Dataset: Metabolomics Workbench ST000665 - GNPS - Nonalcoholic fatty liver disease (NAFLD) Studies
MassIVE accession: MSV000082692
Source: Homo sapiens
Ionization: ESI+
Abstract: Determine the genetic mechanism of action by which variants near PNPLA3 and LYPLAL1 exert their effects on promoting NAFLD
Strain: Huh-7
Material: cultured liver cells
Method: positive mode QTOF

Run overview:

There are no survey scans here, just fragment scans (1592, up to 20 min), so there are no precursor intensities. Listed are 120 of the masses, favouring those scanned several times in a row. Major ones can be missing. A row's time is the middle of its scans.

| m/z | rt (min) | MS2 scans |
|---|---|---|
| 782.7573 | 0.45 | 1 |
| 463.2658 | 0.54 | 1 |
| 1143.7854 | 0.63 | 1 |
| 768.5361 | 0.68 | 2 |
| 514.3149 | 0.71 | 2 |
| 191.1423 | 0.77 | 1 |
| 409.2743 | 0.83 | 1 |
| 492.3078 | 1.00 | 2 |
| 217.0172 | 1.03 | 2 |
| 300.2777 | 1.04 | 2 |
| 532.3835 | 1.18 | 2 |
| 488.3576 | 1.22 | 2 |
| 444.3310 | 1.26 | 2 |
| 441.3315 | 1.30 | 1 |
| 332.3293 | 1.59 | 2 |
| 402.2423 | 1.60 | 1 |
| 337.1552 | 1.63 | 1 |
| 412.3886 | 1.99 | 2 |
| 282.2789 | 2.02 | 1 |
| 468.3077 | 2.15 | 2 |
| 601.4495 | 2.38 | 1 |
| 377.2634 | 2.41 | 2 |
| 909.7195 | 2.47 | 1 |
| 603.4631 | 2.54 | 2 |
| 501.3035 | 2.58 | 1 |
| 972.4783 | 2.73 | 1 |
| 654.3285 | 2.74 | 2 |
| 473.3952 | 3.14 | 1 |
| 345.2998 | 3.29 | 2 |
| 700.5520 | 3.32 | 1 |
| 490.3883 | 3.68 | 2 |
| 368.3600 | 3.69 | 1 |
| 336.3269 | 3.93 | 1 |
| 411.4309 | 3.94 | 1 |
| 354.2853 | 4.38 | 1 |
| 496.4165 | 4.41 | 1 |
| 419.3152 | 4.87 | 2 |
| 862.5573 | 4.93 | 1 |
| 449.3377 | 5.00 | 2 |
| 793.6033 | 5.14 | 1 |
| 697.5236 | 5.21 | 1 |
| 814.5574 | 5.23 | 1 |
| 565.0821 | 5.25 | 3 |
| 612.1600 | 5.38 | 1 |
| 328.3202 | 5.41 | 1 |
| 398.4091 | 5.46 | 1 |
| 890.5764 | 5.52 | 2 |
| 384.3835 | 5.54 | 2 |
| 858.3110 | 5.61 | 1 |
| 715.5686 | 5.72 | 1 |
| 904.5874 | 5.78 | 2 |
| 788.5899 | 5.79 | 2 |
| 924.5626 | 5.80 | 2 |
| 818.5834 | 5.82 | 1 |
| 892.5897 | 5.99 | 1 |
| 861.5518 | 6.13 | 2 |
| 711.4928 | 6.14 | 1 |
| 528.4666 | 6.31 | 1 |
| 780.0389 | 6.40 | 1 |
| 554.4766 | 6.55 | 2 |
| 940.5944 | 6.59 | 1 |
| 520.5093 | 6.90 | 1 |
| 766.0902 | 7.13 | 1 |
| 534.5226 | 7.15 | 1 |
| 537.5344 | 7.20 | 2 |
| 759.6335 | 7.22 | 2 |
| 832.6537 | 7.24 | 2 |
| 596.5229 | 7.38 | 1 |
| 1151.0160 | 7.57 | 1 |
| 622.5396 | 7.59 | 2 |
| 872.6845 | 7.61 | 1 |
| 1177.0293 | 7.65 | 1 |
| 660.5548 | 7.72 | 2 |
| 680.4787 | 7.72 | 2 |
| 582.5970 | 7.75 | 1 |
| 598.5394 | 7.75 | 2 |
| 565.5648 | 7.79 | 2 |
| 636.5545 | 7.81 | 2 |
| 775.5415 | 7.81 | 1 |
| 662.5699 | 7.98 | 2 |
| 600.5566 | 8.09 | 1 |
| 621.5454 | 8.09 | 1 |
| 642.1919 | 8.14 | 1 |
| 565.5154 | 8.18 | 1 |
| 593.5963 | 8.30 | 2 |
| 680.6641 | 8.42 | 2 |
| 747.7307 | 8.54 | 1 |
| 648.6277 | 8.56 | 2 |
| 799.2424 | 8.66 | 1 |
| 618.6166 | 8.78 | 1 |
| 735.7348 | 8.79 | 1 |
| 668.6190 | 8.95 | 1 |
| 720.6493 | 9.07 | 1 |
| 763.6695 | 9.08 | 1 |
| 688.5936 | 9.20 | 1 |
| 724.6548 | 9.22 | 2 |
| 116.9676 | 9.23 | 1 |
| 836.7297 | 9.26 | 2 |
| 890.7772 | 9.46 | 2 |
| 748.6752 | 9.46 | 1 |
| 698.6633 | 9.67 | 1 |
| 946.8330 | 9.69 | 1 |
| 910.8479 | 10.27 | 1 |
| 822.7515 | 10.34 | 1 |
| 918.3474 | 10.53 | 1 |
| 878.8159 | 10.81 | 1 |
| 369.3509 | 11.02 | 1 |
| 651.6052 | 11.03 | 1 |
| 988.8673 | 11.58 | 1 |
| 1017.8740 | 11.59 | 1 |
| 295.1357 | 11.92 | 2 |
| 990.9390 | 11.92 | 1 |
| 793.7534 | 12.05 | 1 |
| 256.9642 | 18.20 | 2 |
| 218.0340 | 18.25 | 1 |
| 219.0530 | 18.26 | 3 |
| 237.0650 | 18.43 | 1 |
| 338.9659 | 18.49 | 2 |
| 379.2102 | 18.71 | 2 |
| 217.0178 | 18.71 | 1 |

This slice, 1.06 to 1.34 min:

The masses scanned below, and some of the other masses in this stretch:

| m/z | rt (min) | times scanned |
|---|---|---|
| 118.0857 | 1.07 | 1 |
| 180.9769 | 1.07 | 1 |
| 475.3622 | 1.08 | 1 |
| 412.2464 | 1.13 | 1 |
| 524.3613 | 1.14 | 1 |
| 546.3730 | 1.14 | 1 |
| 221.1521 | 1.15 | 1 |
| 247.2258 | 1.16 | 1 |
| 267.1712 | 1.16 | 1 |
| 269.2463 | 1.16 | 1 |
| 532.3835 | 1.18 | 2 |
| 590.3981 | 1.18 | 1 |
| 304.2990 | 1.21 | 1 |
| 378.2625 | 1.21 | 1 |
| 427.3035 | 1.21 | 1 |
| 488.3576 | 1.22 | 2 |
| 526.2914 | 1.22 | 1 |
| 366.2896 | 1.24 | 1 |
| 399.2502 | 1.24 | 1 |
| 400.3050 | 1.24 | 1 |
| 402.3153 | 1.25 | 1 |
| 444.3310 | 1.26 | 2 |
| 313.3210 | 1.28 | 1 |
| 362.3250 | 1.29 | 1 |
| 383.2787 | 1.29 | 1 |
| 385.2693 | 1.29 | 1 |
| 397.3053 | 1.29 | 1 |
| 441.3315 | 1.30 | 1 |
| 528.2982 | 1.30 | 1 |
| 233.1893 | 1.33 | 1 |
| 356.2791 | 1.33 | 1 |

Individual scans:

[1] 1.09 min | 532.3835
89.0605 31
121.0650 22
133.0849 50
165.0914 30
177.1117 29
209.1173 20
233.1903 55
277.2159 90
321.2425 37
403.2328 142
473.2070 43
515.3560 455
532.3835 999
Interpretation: Likely CC(C)(C)CC(C)(C)c1ccc(OCCOCCOCCOCCOCCOCCOCCO)cc1 (C28H50O8, [M+NH4]+). (p = 0.73).
Peak formulas, by exact mass:
m/z 121.0650 C8H9O+
m/z 165.0914 C10H13O2+
m/z 209.1173 C12H17O3+
m/z 233.1903 C16H25O+
m/z 277.2159 C18H29O2+
m/z 403.2328 C20H35O8+
m/z 515.3560 C28H51O8+ (NH3 lost)
m/z 532.3835 C28H54NO8+ precursor
Structure candidates for C28H50O8 [M+NH4]+, most likely first:
CC(C)(C)CC(C)(C)c1ccc(OCCOCCOCCOCCOCCOCCOCCO)cc1 (73%)
CCCCCC(C)(C)c1ccc(OCCOCCOCCOCCOCCOCCOCCO)cc1 (3%)
other (24%)

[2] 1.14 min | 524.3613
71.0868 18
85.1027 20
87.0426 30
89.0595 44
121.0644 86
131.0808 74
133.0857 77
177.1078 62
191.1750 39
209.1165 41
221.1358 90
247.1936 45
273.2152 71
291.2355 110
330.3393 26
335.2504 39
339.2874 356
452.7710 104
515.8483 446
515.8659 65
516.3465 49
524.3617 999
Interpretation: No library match. Formula: undetermined. Low-mass fragments fit 131.0808 C5H11N2O2+, 89.0595 C4H9O2+.

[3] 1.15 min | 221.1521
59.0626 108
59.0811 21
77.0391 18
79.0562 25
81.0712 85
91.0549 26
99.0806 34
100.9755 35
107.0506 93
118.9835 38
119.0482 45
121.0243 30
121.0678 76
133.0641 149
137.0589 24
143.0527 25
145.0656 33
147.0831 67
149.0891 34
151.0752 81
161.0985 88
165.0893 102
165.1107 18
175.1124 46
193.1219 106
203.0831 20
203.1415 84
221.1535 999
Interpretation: Composition C14H21O2+; not identified further.

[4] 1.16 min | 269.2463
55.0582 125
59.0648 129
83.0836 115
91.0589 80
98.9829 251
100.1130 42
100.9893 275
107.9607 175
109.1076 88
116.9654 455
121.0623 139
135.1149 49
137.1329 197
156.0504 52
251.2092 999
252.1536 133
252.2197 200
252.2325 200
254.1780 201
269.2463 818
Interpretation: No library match. Formula: undetermined. Losses from the precursor: NH3 to 252.2197. Low-mass fragments fit 137.1329 C10H17+.

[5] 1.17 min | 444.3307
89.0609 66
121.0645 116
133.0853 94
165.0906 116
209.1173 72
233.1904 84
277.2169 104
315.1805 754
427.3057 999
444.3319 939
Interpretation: Likely CC(C)(C)CC(C)(C)c1ccc(OCCOCCOCCOCCOCCO)cc1 (C24H42O6, [M+NH4]+). (p = 0.74). Likely class: Benzene and substituted derivatives.
Peak formulas, by exact mass:
m/z 121.0645 C8H9O+
m/z 165.0906 C10H13O2+
m/z 209.1173 C12H17O3+
m/z 233.1904 C16H25O+
m/z 315.1805 C16H27O6+
m/z 427.3057 C24H43O6+ (NH3 lost)
m/z 444.3319 C24H46NO6+ precursor
Structure candidates for C24H42O6 [M+NH4]+, most likely first:
CC(C)(C)CC(C)(C)c1ccc(OCCOCCOCCOCCOCCO)cc1 (74%)
CCCCCC(C)(C)c1ccc(OCCOCCOCCOCCOCCO)cc1 (5%)
other (21%)

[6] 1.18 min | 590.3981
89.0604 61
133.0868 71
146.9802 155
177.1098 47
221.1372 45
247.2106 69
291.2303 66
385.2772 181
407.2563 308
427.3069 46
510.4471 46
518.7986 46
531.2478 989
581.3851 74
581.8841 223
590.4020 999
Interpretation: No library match. Formula: undetermined. Low-mass fragments fit 133.0868 C6H13O3+, 89.0604 C4H9O2+.

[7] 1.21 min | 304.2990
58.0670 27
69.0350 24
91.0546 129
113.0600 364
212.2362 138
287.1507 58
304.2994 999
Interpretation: Composition C21H38N+; not identified further.

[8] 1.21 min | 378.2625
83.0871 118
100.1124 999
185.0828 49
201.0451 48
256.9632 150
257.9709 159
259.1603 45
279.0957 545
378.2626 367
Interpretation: Likely formula C22H35NO4 ([M+H]+, ion C22H36NO4+). This scan alone may not settle the call. (p = 0.88).
Peak formulas, by exact mass:
m/z 100.1124 C6H14N+
m/z 378.2626 C22H36NO4+ precursor

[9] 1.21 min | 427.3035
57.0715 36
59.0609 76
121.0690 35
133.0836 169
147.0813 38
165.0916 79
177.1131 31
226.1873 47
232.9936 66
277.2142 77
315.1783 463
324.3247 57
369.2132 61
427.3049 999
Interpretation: Appears at about the same time as scan 5, and together they fit one molecule, C24H42O6, as [M+NH4]+ there and [M+H]+ here. That would make the ion C24H43O6+.

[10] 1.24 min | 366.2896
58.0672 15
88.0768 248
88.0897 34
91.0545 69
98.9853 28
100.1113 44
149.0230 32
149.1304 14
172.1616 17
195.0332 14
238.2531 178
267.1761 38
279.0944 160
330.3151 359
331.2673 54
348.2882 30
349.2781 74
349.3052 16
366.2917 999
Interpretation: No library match. Formula: undetermined. Losses from the precursor: HCl to 330.3151. Low-mass fragments fit 100.1113 C6H14N+, 91.0545 C7H7+, 88.0768 C4H10NO+.

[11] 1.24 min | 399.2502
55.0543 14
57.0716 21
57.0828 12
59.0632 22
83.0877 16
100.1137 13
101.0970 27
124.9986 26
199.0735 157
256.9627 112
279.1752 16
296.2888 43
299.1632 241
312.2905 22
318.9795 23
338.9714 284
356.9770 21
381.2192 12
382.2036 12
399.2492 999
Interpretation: Best structure, with high confidence: Tri(butoxyethyl)phosphate, CCCCOCCOP(=O)(OCCOCCCC)OCCOCCCC (C18H39O7P, [M+H]+).

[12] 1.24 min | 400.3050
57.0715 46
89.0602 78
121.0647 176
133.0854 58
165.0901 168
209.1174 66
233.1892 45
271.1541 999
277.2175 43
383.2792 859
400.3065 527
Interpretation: [M+NH4]+ of C22H38O5; best candidate, uncertain: Triton X-45(n=4), CC(C)(C)CC(C)(C)c1ccc(OCCOCCOCCOCCO)cc1. (p = 0.69). Likely class: Benzene and substituted derivatives.
Peak formulas, by exact mass:
m/z 121.0647 C8H9O+
m/z 165.0901 C10H13O2+
m/z 209.1174 C12H17O3+
m/z 271.1541 C14H23O5+
m/z 383.2792 C22H39O5+ (NH3 lost)
m/z 400.3065 C22H42NO5+ precursor
Structure candidates for C22H38O5 [M+NH4]+, most likely first:
Triton X-45(n=4), CC(C)(C)CC(C)(C)c1ccc(OCCOCCOCCOCCO)cc1 (69%)
CCCCCC(C)(C)c1ccc(OCCOCCOCCOCCO)cc1 (3%)
other (28%)

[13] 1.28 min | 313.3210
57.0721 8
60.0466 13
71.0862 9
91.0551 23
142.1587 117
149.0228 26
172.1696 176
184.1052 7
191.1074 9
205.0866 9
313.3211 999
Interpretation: Likely formula C19H40N2O ([M+H]+, ion C19H41N2O+). (p = 0.87). Likely class: Carboxylic acids and derivatives.
Peak formulas, by exact mass:
m/z 71.0862 C5H11+
m/z 91.0551 C7H7+
m/z 142.1587 C9H20N+
m/z 172.1696 C10H22NO+
m/z 313.3211 C19H41N2O+ precursor

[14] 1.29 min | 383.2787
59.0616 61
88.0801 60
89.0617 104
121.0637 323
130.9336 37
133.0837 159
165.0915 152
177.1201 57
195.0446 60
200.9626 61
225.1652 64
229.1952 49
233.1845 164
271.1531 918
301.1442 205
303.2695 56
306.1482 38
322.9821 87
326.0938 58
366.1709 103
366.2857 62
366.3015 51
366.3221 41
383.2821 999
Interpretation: Appears at about the same time as scan 12, and together they fit one molecule, C22H38O5, as [M+NH4]+ there and [M+H]+ here. So this ion is probably C22H39O5+.
Peak formulas, by exact mass:
m/z 165.0915 C10H13O2+
m/z 271.1531 C14H23O5+
m/z 303.2695 C21H35O+ (CH4O4 lost)
m/z 383.2821 C22H39O5+ precursor

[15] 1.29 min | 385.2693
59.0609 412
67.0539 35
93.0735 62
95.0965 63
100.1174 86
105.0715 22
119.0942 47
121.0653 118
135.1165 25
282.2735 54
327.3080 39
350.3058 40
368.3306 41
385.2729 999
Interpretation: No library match. Tentative formulas, best first: C20H37N2O5+, score 0.11. Low-mass fragments fit 135.1165 C10H15+, 121.0653 C8H9O+, 67.0539 C5H7+, 59.0609 C2H7N2+.

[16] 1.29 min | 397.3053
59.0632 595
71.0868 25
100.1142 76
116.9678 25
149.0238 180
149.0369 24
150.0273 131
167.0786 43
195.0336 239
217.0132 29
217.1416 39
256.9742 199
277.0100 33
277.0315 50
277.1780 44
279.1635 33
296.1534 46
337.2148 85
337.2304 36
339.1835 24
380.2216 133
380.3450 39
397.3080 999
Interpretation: Composition C22H41N2O4+; not identified further. Another ion of the same compound would help confirm this.

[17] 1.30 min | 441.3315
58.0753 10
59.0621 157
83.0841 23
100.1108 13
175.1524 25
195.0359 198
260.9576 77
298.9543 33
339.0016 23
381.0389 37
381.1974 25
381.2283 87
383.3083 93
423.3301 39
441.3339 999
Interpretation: Composition C24H45N2O5+; not identified further. Another ion of the same compound would help confirm this.

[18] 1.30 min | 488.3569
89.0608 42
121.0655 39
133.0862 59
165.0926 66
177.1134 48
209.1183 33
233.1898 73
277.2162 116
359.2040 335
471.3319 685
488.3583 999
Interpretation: Likely CC(C)(C)CC(C)(C)c1ccc(OCCOCCOCCOCCOCCOCCO)cc1 (C26H46O7, [M+NH4]+). (p = 0.78).
Peak formulas, by exact mass:
m/z 121.0655 C8H9O+
m/z 209.1183 C12H17O3+
m/z 233.1898 C16H25O+
m/z 471.3319 C26H47O7+ (NH3 lost)
m/z 488.3583 C26H50NO7+ precursor
Structure candidates for C26H46O7 [M+NH4]+, most likely first:
CC(C)(C)CC(C)(C)c1ccc(OCCOCCOCCOCCOCCOCCO)cc1 (78%)
other (22%)

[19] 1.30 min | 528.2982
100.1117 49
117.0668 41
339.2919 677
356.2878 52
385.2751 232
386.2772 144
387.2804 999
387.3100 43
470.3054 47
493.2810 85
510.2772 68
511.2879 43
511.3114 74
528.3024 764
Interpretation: Tentatively the lipid LPE 22:6 (C27H44NO7P, [M+H]+). What was isolated is the M+2 isotope of that ion. (p = 0.67)

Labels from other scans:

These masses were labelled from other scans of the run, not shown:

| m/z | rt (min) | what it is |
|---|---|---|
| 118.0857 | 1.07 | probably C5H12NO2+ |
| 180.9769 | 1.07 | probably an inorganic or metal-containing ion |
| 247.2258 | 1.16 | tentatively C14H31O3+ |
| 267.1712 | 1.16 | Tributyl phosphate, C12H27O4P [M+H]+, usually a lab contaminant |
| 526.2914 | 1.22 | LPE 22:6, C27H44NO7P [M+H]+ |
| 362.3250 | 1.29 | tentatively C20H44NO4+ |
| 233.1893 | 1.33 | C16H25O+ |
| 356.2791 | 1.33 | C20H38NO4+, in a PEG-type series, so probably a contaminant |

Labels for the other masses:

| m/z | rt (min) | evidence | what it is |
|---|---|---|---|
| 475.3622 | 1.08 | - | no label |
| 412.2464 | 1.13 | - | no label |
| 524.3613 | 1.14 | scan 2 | no label |
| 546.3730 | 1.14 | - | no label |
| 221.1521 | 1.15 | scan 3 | probably C14H21O2+ |
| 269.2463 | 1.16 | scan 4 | no label |
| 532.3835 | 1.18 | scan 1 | likely CC(C)(C)CC(C)(C)c1ccc(OCCOCCOCCOCCOCCOCCOCCO)cc1, C28H50O8 [M+NH4]+, usually a lab contaminant |
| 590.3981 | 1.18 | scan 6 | no label |
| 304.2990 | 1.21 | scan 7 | probably C21H38N+ |
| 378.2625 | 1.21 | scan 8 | probably C22H35NO4 [M+H]+ |
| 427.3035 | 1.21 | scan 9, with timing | probably [M+H]+ of the molecule that gives 444.3310 (likely CC(C)(C)CC(C)(C)c1ccc(OCCOCCOCCOCCOCCO)cc1), usually a lab contaminant |
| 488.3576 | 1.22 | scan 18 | likely CC(C)(C)CC(C)(C)c1ccc(OCCOCCOCCOCCOCCOCCO)cc1, C26H46O7 [M+NH4]+, usually a lab contaminant |
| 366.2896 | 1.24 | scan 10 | no label |
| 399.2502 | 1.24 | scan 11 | likely Tri(butoxyethyl)phosphate, C18H39O7P [M+H]+, usually a lab contaminant |
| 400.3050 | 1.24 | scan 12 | tentatively Triton X-45(n=4), C22H38O5 [M+NH4]+, usually a lab contaminant |
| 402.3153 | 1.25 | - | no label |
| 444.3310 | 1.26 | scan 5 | likely CC(C)(C)CC(C)(C)c1ccc(OCCOCCOCCOCCOCCO)cc1, C24H42O6 [M+NH4]+, usually a lab contaminant |
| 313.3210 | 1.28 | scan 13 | probably C19H40N2O [M+H]+ |
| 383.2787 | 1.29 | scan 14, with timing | probably [M+H]+ of the molecule that gives 400.3050 (tentatively Triton X-45(n=4)), usually a lab contaminant |
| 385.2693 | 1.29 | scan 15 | no label |
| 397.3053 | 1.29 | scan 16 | probably C22H41N2O4+ |
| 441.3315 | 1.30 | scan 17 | probably C24H45N2O5+ |
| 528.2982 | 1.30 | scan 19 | perhaps an isotope peak of C27H45NO7P+ |

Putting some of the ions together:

- At 1.24 min, 2 masses probably come from one molecule, tentatively Triton X-45(n=4) (C22H38O5), usually a lab contaminant: 400.3050 [M+NH4]+ and 383.2787 [M+H]+.
- At 1.26 min, 2 masses probably come from one molecule, likely CC(C)(C)CC(C)(C)c1ccc(OCCOCCOCCOCCOCCO)cc1 (C24H42O6), usually a lab contaminant: 444.3310 [M+NH4]+ and 427.3035 [M+H]+.